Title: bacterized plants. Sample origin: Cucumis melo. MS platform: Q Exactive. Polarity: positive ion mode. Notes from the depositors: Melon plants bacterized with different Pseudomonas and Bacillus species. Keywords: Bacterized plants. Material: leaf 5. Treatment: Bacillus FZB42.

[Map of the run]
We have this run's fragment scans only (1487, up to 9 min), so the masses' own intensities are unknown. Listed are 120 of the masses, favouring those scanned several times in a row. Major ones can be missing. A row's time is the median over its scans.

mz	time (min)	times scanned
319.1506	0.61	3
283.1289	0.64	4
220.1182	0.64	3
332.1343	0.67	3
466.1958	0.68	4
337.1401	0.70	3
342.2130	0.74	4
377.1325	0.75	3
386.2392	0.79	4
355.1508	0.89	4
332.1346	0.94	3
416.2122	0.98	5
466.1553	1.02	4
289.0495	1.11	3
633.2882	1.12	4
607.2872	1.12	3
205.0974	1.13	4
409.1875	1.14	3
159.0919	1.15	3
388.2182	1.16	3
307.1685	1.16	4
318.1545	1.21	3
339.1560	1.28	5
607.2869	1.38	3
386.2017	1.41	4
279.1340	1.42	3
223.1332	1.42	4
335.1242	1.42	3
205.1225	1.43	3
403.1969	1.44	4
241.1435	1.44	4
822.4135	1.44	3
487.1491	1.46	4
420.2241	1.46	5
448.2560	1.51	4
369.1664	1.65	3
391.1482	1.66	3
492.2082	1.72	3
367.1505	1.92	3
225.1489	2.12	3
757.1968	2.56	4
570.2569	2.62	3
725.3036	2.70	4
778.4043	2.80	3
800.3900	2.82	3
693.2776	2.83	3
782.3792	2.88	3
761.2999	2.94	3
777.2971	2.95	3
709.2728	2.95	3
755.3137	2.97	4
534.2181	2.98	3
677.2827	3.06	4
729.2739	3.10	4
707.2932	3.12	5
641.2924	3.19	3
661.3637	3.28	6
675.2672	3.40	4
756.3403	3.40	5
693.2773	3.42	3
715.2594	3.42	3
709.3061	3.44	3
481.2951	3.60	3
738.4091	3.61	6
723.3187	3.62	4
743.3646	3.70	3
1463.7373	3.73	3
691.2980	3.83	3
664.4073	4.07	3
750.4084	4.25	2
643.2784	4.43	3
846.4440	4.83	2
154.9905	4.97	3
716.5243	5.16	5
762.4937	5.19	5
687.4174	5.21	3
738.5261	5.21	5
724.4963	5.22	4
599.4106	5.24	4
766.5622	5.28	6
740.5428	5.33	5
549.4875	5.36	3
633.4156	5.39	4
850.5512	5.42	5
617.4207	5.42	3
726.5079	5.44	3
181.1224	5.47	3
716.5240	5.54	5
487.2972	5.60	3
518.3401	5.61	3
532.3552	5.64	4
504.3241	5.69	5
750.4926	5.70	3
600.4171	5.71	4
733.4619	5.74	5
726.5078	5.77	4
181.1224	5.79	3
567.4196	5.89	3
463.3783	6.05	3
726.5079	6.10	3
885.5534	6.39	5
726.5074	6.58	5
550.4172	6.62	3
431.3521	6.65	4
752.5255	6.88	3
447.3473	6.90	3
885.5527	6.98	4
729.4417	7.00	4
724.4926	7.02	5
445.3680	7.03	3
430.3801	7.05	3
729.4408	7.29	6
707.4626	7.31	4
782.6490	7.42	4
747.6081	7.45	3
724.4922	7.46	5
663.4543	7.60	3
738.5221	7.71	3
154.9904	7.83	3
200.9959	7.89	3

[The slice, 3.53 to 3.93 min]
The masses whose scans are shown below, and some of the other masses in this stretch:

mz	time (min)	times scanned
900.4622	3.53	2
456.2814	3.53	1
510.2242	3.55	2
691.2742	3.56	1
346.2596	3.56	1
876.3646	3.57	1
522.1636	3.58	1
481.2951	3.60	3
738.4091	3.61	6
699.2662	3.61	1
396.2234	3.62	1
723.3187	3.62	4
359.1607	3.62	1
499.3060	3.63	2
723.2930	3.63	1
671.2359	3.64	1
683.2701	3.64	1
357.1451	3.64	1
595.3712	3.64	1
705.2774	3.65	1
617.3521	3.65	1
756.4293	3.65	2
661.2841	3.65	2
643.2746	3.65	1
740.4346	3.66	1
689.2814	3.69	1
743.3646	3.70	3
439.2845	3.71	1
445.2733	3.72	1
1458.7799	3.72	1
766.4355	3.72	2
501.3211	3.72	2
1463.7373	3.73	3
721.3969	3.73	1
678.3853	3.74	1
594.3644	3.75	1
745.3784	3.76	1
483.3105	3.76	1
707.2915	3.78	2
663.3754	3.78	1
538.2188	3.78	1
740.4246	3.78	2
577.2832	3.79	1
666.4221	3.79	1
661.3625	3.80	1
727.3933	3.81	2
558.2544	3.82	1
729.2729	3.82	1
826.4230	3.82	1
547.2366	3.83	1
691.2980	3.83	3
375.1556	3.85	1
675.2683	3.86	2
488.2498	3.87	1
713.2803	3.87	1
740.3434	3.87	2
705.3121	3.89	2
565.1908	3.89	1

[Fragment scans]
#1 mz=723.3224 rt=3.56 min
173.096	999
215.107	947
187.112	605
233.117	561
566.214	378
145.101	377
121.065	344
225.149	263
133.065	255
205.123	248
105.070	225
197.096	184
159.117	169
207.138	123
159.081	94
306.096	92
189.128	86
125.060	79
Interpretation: Formula candidates: C36H51O15+ 0.79. Top candidate: [M+H]+ of C36H50O15. If C36H51O15+: fragments: 233.117 C14H17O3+, 225.149 C13H21O3+, 215.107 C14H15O2+, 207.138 C13H19O2+, 205.123 C13H17O2+, 197.096 C14H13O+, 189.128 C13H17O+, 187.112 C13H15O+, 173.096 C12H13O+, 159.117 C12H15+, 159.081 C11H11O+, 145.101 C11H13+, 133.065 C9H9O+, 125.060 C7H9O2+, 121.065 C8H9O+, 105.070 C8H9+. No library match.

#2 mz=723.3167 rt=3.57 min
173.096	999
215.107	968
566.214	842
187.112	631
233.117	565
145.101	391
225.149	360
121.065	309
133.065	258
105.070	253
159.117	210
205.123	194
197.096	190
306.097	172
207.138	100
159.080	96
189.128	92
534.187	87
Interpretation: Formula candidates: C43H47O10+ 0.72. Top candidate: [M+H]+ of C43H46O10. If C43H47O10+: fragment formulas: 233.117 C14H17O3+, 225.149 C13H21O3+, 215.107 C14H15O2+, 207.138 C13H19O2+, 205.123 C13H17O2+, 197.096 C14H13O+, 189.128 C13H17O+, 187.112 C13H15O+, 173.096 C12H13O+, 159.117 C12H15+, 159.080 C11H11O+, 145.101 C11H13+, 133.065 C9H9O+, 121.065 C8H9O+, 105.070 C8H9+. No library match.

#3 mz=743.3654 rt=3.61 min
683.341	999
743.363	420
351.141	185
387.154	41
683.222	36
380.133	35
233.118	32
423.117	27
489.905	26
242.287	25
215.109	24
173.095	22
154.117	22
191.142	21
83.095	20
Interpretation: Tentatively Cucurbitacin B 2-O-beta-D-glucoside, CC(=O)OC(C)(C)C=CC(=O)C(C)(O)C1C(O)CC2(C)C3CC=C4C(CC(OC5OC(CO)C(O)C(O)C5O)C(=O)C4(C)C)C3(C)C(=O)CC12C or a related isomer (C38H56O13, [M+Na]+). Confidence 0.57. Class: Steroids and steroid derivatives.
Peaks:
351.141 C16H24NaO7+
683.341 C36H52NaO11+ (loss of C2H4O2)
743.363 C38H56NaO13+ (precursor)

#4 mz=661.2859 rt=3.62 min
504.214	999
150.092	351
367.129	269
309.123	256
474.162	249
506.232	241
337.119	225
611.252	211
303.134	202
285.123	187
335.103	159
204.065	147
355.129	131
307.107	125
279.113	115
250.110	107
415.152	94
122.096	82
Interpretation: Likely formula C35H40N4O9 ([M+H]+, ion C35H41N4O9+). This scan alone may not settle the call. Confidence 0.78.
Peaks:
122.096 C8H12N+
150.092 C9H12NO+
204.065 C11H10NO3+
250.110 C16H14N2O+•
279.113 C17H15N2O2+
285.123 C16H17N2O3+
303.134 C16H19N2O4+
307.107 C18H15N2O3+
309.123 C18H17N2O3+
335.103 C19H15N2O4+
337.119 C19H17N2O4+
355.129 C19H19N2O5+
367.129 C20H19N2O5+
474.162 C23H26N2O9+•
504.214 C28H30N3O6+
611.252 C34H35N4O7+
Structure candidates for C35H40N4O9 [M+H]+, most likely first:
CCc1c(Cc2[nH]c3c(c2C)C(=O)C(C(=O)OC)C3c2[nH]c(C=C3NC(=O)C(C(O)CO)=C3C)c(C)c2CCC(=O)O)[nH]c(C=O)c1C (in silico): 0.15
not listed: 0.85

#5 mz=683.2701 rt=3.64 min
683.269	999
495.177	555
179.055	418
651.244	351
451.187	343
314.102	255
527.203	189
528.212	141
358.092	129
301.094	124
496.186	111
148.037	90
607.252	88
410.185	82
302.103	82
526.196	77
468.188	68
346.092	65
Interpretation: Likely formula C35H40N4O9 ([M+Na]+, ion C35H40N4NaO9+). Confidence 0.86. Class: Tetrapyrroles and derivatives. Another ion of the same compound would help confirm this.
Peaks:
148.037 C6H7NNaO2+
179.055 C6H11O6+
301.094 C14H13N4O4+
302.103 C16H16NO5+
314.102 C17H16NO5+
346.092 C17H16NO7+
358.092 C18H16NO7+
410.185 C24H25N3NaO2+
468.188 C23H29N2NaO7+•
526.196 C28H29N3NaO6+
607.252 C33H36N4NaO6+ (loss of C2H4O3)
651.244 C34H36N4NaO8+ (loss of CH4O)
683.269 C35H40N4NaO9+ (precursor)

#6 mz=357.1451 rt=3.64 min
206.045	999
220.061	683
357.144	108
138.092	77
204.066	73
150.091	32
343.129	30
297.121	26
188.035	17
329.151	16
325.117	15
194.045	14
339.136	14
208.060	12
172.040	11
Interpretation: The ion is C19H21N2O5+. Confidence 0.93.
Peaks:
138.092 C8H12NO+
204.066 C11H10NO3+
206.045 C10H8NO4+
220.061 C11H10NO4+
357.144 C19H21N2O5+ (precursor)

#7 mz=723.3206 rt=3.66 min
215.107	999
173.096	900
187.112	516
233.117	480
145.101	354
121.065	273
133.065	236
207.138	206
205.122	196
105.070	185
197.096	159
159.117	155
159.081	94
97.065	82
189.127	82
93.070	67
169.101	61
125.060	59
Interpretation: Small ions: 169.101 C13H13+, 159.117 C12H15+, 145.101 C11H13+, 125.060 C7H9O2+, 121.065 C8H9O+, 105.070 C8H9+, 97.065 C6H9O+, 93.070 C7H9+. Formula candidates: C34H52NaO15+ 0.35. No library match.

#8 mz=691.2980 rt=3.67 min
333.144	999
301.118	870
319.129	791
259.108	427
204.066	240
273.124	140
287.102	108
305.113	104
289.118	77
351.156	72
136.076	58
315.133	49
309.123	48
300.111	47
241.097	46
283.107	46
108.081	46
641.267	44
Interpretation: Small ions: 136.076 C8H10NO+. Formula candidates: C36H43N4O10+ 0.12. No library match.

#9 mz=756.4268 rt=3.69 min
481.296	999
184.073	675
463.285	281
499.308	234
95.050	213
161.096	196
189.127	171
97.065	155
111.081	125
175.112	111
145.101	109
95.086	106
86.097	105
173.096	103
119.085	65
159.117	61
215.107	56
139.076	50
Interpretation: Small ions: 159.117 C12H15+, 145.101 C11H13+, 139.076 C8H11O2+, 119.085 C9H11+, 111.081 C7H11O+, 97.065 C6H9O+, 95.086 C7H11+, 95.050 C6H7O+, 86.097 C5H12N+. Formula candidates: C49H58NO6+ 0.37. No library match.

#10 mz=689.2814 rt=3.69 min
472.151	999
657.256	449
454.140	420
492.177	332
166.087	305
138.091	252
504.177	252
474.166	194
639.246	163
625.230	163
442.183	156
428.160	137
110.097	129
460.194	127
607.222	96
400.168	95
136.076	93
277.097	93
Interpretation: Precursor loses CH4O to 657.256. Small ions: 166.087 C9H12NO2+, 138.091 C8H12NO+, 136.076 C8H10NO+, 110.097 C7H12N+. No formula scored well. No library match.

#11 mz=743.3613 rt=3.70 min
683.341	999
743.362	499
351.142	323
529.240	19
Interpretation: [M+Na]+ of C38H56O13; probably Cucurbitacin B 2-O-beta-D-glucoside, CC(=O)OC(C)(C)C=CC(=O)C(C)(O)C1C(O)CC2(C)C3CC=C4C(CC(OC5OC(CO)C(O)C(O)C5O)C(=O)C4(C)C)C3(C)C(=O)CC12C or a near isomer. Confidence 0.87. Class: Steroids and steroid derivatives.
Peaks:
351.142 C16H24NaO7+
683.341 C36H52NaO11+ (loss of C2H4O2)
743.362 C38H56NaO13+ (precursor)
Structure candidates for C38H56O13 [M+Na]+, most likely first:
Cucurbitacin B 2-O-beta-D-glucoside, CC(=O)OC(C)(C)C=CC(=O)C(C)(O)C1C(O)CC2(C)C3CC=C4C(CC(OC5OC(CO)C(O)C(O)C5O)C(=O)C4(C)C)C3(C)C(=O)CC12C: 0.49
CC(=O)OC(C)(C)C=CC(=O)C(C)(O)C1C(OC2OC(CO)C(O)C(O)C2O)CC2(C)C3CC=C4C(CC(O)C(=O)C4(C)C)C3(C)C(=O)CC12C: 0.05
CC(=O)OC(C)(C)C=CC(=O)C(C)(O)C1C(O)CC2(C)C3CC=C4C(CC5OC6OC(CO)C(O)C(O)C6OC5(O)C4(C)C)C3(C)C(=O)CC12C: 0.05
not listed: 0.41

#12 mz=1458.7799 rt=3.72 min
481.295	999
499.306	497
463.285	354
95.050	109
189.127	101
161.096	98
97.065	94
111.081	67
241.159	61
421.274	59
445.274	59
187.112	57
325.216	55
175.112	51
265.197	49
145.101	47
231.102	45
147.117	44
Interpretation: Tentatively Cucurbitacin B 2-O-beta-D-glucoside, CC(=O)OC(C)(C)C=CC(=O)C(C)(O)C1C(O)CC2(C)C3CC=C4C(CC(OC5OC(CO)C(O)C(O)C5O)C(=O)C4(C)C)C3(C)C(=O)CC12C or a related isomer (C38H56O13, [2M+NH4]+). Confidence 0.69. Class: Steroids and steroid derivatives. Another ion of the same compound would help confirm this.
Peaks:
97.065 C6H9O+
111.081 C7H11O+
145.101 C11H13+
147.117 C11H15+
161.096 C11H13O+
175.112 C12H15O+
187.112 C13H15O+
189.127 C13H17O+
231.102 C14H15O3+
241.159 C17H21O+
325.216 C22H29O2+
421.274 C28H37O3+
445.274 C30H37O3+
463.285 C30H39O4+
481.295 C30H41O5+
499.306 C30H43O6+

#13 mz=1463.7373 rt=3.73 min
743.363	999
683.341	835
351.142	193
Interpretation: Comes out with scan 11, and together they fit one molecule, C38H56O13, as [M+Na]+ there and [2M+Na]+ here. The ion is then C76H112NaO26+.

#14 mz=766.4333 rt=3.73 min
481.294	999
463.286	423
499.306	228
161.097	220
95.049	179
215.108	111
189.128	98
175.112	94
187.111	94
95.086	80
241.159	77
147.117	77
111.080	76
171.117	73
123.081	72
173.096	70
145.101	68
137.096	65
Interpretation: Small ions: 171.117 C13H15+, 147.117 C11H15+, 145.101 C11H13+, 137.096 C9H13O+, 123.081 C8H11O+, 111.080 C7H11O+, 95.086 C7H11+, 95.049 C6H7O+. No formula scored well. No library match.

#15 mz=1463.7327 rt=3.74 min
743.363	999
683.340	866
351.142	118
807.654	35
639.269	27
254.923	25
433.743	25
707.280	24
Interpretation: Appears at about the same time as scan 11, and together they fit one molecule, C38H56O13, as [M+Na]+ there and [2M+Na]+ here. The ion is then C76H112NaO26+.

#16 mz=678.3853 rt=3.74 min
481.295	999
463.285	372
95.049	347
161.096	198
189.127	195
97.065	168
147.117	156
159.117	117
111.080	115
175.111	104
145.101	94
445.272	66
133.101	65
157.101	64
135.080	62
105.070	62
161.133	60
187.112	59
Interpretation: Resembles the [M+NH4]+ spectrum of arvenin III (CC(C)(O)C=CC(=O)C(C)(O)C1C(O)CC2(C)C3CC=C4C(CC(OC5OC(CO)C(O)C(O)C5O)C(=O)C4(C)C)C3(C)C(=O)CC12C, m/z 696.3954); the precursor differs by -H2O. That gives C36H56NO11+. The scaffold is a hypothesis.
Peaks:
95.049 C6H7O+
97.065 C6H9O+
105.070 C8H9+
111.080 C7H11O+
133.101 C10H13+
135.080 C9H11O+
145.101 C11H13+
147.117 C11H15+
157.101 C12H13+
159.117 C12H15+
161.096 C11H13O+
175.111 C12H15O+
187.112 C13H15O+
189.127 C13H17O+
481.295 C30H41O5+

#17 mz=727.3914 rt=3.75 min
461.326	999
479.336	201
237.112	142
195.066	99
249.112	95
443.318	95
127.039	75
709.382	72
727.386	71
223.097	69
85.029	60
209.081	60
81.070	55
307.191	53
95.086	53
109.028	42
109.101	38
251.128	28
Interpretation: Formula candidates: C37H59O14+ 0.77. Top candidate: [M+H]+ of C37H58O14. If C37H59O14+: fragment formulas: 709.382 C37H57O13+, 479.336 C28H47O6+, 461.326 C28H45O5+, 443.318 C28H43O4+, 307.191 C18H27O4+, 249.112 C14H17O4+, 237.112 C13H17O4+, 223.097 C12H15O4+, 209.081 C11H13O4+, 195.066 C10H11O4+, 127.039 C6H7O3+, 109.028 C6H5O2+, 95.086 C7H11+, 85.029 C4H5O2+, 81.070 C6H9+. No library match.

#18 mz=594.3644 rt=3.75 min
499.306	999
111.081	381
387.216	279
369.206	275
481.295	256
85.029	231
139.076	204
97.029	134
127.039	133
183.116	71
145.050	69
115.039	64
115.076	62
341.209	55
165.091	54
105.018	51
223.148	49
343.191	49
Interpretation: Likely formula C32H48O9 ([M+NH4]+, ion C32H52NO9+). Confidence 0.93. Class: Steroids and steroid derivatives.
Peaks:
85.029 C4H5O2+
97.029 C5H5O2+
105.018 C3H5O4+
111.081 C7H11O+
115.039 C5H7O3+
115.076 C6H11O2+
127.039 C6H7O3+
139.076 C8H11O2+
145.050 C6H9O4+
165.091 C10H13O2+
183.116 C14H15+
223.148 C17H19+
343.191 C21H27O4+
387.216 C23H31O5+
481.295 C30H41O5+
499.306 C30H43O6+
Structure candidates for C32H48O9 [M+NH4]+, most likely first:
CC(=O)OC(C)(C)C=CC(=O)C(C)(O)C1C(O)CC2(C)C3C(O)C=C4C(CC(O)C(O)C4(C)C)C3(C)C(=O)CC12C: 0.34
CC(=O)OC1C(C(C)(O)C(=O)C=CC(C)(C)O)C2(C)CC(=O)C3(C)C4CC(O)C(O)C(C)(C)C4=CCC3C2(C)C1O: 0.05
CC(=O)OC(C)(C)C=CC(=O)C(C)(O)C1C(O)CC2(C)C3CC=C(C(C)C)C(CC(=O)CO)C3(CO)C(=O)CC12C: 0.04
CC(=O)OC1C(O)C(C(C)(O)C(=O)C=CC(C)(C)O)C2(C)CC(=O)C3(C)C4CC(O)C(O)C(C)(C)C4=CCC3C12C: 0.04
not listed: 0.53

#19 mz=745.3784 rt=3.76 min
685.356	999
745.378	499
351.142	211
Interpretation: [M+Na]+ of C38H58O13; probably Arvenin II, CC(=O)OC(C)(C)CCC(=O)C(C)(O)C1C(O)CC2(C)C3CC=C4C(CC(OC5OC(CO)C(O)C(O)C5O)C(=O)C4(C)C)C3(C)C(=O)CC12C or a near isomer. Confidence 0.79. Class: Steroids and steroid derivatives.
Peaks:
351.142 C16H24NaO7+
685.356 C36H54NaO11+ (loss of C2H4O2)
745.378 C38H58NaO13+ (precursor)
Structure candidates for C38H58O13 [M+Na]+, most likely first:
Arvenin II, CC(=O)OC(C)(C)CCC(=O)C(C)(O)C1C(O)CC2(C)C3CC=C4C(CC(OC5OC(CO)C(O)C(O)C5O)C(=O)C4(C)C)C3(C)C(=O)CC12C: 0.45
not listed: 0.55

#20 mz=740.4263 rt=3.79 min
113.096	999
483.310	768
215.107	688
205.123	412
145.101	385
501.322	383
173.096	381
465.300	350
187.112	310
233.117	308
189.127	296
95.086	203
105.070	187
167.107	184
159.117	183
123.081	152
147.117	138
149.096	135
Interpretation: Appears at about the same time as scan 19, and the two masses fit one molecule, C38H58O13, as [M+Na]+ there and [M+NH4]+ here. Without that clue: Small ions: 159.117 C12H15+, 149.096 C10H13O+, 147.117 C11H15+, 145.101 C11H13+, 123.081 C8H11O+, 113.096 C7H13O+, 105.070 C8H9+, 95.086 C7H11+. No formula scored well. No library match.

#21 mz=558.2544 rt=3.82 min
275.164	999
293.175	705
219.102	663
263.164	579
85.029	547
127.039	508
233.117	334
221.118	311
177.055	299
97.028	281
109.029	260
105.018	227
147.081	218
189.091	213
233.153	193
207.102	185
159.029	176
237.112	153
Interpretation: Likely formula C26H36O12 ([M+NH4]+, ion C26H40NO12+). Confidence 0.98.
Peaks:
85.029 C4H5O2+
97.028 C5H5O2+
105.018 C3H5O4+
109.029 C6H5O2+
127.039 C6H7O3+
147.081 C10H11O+
159.029 C6H7O5+
177.055 C10H9O3+
189.091 C12H13O2+
207.102 C12H15O3+
219.102 C13H15O3+
221.118 C13H17O3+
233.117 C14H17O3+
233.153 C15H21O2+
237.112 C13H17O4+
263.164 C16H23O3+
275.164 C17H23O3+
293.175 C17H25O4+

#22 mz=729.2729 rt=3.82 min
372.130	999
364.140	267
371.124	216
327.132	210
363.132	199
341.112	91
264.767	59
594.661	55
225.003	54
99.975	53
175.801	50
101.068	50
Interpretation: Formula candidates: C32H45N2O17+ 0.30. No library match.

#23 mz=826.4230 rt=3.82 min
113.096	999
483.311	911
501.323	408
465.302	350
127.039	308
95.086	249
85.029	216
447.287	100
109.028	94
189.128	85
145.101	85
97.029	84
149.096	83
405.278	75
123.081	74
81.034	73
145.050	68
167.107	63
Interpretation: Likely formula C41H60O16 ([M+NH4]+, ion C41H64NO16+). Confidence 0.98. Class: Steroids and steroid derivatives.
Peaks:
81.034 C5H5O+
85.029 C4H5O2+
95.086 C7H11+
97.029 C5H5O2+
109.028 C6H5O2+
113.096 C7H13O+
123.081 C8H11O+
127.039 C6H7O3+
145.050 C6H9O4+
145.101 C11H13+
149.096 C10H13O+
167.107 C10H15O2+
189.128 C13H17O+
405.278 C28H37O2+
465.302 C30H41O4+
483.311 C30H43O5+
501.323 C30H45O6+

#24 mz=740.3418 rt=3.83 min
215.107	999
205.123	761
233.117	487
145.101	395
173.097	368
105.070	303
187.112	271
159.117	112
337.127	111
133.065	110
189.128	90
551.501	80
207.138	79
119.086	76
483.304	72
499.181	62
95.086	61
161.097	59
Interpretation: Small ions: 159.117 C12H15+, 145.101 C11H13+, 119.086 C9H11+, 105.070 C8H9+, 95.086 C7H11+. No formula scored well. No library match.

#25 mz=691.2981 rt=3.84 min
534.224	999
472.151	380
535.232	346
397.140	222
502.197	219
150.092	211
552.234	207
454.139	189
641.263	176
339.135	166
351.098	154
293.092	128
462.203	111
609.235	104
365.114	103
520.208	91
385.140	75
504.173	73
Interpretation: Best ion formula, uncertain: C36H43N4O10+. Confidence 0.59.
Peaks:
150.092 C9H12NO+
293.092 C17H13N2O3+
339.135 C19H19N2O4+
351.098 C19H15N2O5+
365.114 C20H17N2O5+
385.140 C20H21N2O6+
397.140 C21H21N2O6+
454.139 C26H20N3O5+
462.203 C26H28N3O5+
472.151 C26H22N3O6+
502.197 C28H28N3O6+
520.208 C28H30N3O7+
534.224 C29H32N3O7+
552.234 C29H34N3O8+
609.235 C34H33N4O7+
641.263 C35H37N4O8+

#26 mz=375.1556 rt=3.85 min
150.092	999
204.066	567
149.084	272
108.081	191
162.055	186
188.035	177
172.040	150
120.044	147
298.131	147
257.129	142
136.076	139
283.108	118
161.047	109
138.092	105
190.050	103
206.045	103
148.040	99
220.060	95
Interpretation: Best ion formula, uncertain: C19H23N2O6+. Confidence 0.66.
Peaks:
108.081 C7H10N+
120.044 C7H6NO+
136.076 C8H10NO+
138.092 C8H12NO+
148.040 C8H6NO2+
149.084 C9H11NO+•
150.092 C9H12NO+
161.047 C9H7NO2+•
162.055 C9H8NO2+
172.040 C10H6NO2+
188.035 C10H6NO3+
190.050 C10H8NO3+
204.066 C11H10NO3+
206.045 C10H8NO4+
220.060 C11H10NO4+
257.129 C15H17N2O2+
283.108 C16H15N2O3+ (loss of C3H8O3)
298.131 C17H18N2O3+•

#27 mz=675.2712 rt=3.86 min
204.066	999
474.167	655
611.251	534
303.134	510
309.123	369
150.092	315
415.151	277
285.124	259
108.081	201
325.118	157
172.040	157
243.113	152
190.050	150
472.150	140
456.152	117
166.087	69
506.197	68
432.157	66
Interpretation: Formula candidates: C40H39N2O8+ 0.56. Top candidate: [M+H]+ of C40H38N2O8. If C40H39N2O8+: assigned ions: 506.197 C32H28NO5+, 415.151 C21H23N2O7+, 325.118 C18H17N2O4+, 309.123 C18H17N2O3+, 303.134 C16H19N2O4+, 285.124 C16H17N2O3+, 243.113 C14H15N2O2+, 204.066 C11H10NO3+, 190.050 C10H8NO3+, 172.040 C10H6NO2+, 166.087 C9H12NO2+, 150.092 C9H12NO+, 108.081 C7H10N+. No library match.

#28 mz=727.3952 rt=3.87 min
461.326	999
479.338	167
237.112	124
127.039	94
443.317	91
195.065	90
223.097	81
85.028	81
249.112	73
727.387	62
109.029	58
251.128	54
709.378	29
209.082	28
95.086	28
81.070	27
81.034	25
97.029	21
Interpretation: Small ions: 127.039 C6H7O3+, 109.029 C6H5O2+, 85.028 C4H5O2+. No formula scored well. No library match.

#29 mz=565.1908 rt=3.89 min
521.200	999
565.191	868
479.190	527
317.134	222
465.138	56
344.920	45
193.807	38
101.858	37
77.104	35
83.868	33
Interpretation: Likely formula C25H34O13 ([M+Na]+, ion C25H34NaO13+). Confidence 0.95.
Peaks:
479.190 C22H32NaO10+ (loss of C3H2O3)
521.200 C24H34NaO11+ (loss of CO2)
565.191 C25H34NaO13+ (precursor)

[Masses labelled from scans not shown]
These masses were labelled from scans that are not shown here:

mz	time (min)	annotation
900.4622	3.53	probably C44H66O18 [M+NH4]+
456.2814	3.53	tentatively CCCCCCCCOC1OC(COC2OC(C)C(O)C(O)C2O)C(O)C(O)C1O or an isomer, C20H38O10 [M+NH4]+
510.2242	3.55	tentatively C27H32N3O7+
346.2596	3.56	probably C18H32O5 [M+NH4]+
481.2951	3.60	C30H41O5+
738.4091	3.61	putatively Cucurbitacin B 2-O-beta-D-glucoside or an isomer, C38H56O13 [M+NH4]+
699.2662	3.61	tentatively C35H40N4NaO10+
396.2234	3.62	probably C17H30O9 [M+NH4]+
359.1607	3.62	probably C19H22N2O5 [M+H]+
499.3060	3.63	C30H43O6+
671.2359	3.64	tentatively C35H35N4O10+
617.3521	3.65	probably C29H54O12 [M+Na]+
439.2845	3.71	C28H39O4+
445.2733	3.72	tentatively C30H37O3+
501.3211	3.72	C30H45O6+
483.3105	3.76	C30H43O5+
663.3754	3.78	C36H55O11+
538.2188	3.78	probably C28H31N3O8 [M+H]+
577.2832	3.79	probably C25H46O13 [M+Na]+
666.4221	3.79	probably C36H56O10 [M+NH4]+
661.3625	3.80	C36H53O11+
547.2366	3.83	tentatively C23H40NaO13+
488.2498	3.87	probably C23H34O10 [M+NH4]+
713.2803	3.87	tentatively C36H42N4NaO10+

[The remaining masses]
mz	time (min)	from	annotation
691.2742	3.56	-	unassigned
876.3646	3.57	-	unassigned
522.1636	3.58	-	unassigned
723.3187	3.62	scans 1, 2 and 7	unassigned
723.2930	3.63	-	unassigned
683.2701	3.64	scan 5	probably C35H40N4O9 [M+Na]+
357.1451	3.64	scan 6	C19H21N2O5+
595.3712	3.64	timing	probably [M+H]+ of the molecule that gives 617.3521 (C29H54O12)
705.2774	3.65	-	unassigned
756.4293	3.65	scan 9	unassigned
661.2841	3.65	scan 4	probably C35H40N4O9 [M+H]+
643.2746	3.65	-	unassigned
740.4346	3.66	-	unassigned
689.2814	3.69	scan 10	unassigned
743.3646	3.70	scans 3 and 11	likely Cucurbitacin B 2-O-beta-D-glucoside or an isomer, C38H56O13 [M+Na]+
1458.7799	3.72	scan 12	tentatively Cucurbitacin B 2-O-beta-D-glucoside or an isomer, C38H56O13 [2M+NH4]+
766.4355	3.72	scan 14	unassigned
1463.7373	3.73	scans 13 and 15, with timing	probably [2M+Na]+ of the molecule that gives 743.3646 (likely Cucurbitacin B 2-O-beta-D-glucoside or an isomer)
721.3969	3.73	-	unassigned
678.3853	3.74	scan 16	C36H56NO11+
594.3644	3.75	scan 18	probably C32H48O9 [M+NH4]+
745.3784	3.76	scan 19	likely Arvenin II or an isomer, C38H58O13 [M+Na]+
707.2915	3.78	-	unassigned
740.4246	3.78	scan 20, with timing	probably [M+NH4]+ of the molecule that gives 745.3784 (likely Arvenin II or an isomer)
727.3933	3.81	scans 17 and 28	unassigned
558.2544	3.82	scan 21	probably C26H36O12 [M+NH4]+
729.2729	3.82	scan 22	unassigned
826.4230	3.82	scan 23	probably C41H60O16 [M+NH4]+
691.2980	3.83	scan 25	tentatively C36H43N4O10+
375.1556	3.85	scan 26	tentatively C19H23N2O6+
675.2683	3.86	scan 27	unassigned
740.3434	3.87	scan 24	unassigned
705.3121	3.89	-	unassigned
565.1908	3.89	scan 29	probably C25H34O13 [M+Na]+

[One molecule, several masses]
- At 3.65 min, 2 masses probably come from one molecule, C29H54O12: 617.3521 [M+Na]+ and 595.3712 [M+H]+.
- At 3.70 min, 2 masses probably come from one molecule, likely Cucurbitacin B 2-O-beta-D-glucoside or an isomer (C38H56O13): 743.3646 [M+Na]+ and 1463.7373 [2M+Na]+.
- At 3.76 min, 2 masses probably come from one molecule, likely Arvenin II or an isomer (C38H58O13): 745.3784 [M+Na]+ and 740.4246 [M+NH4]+.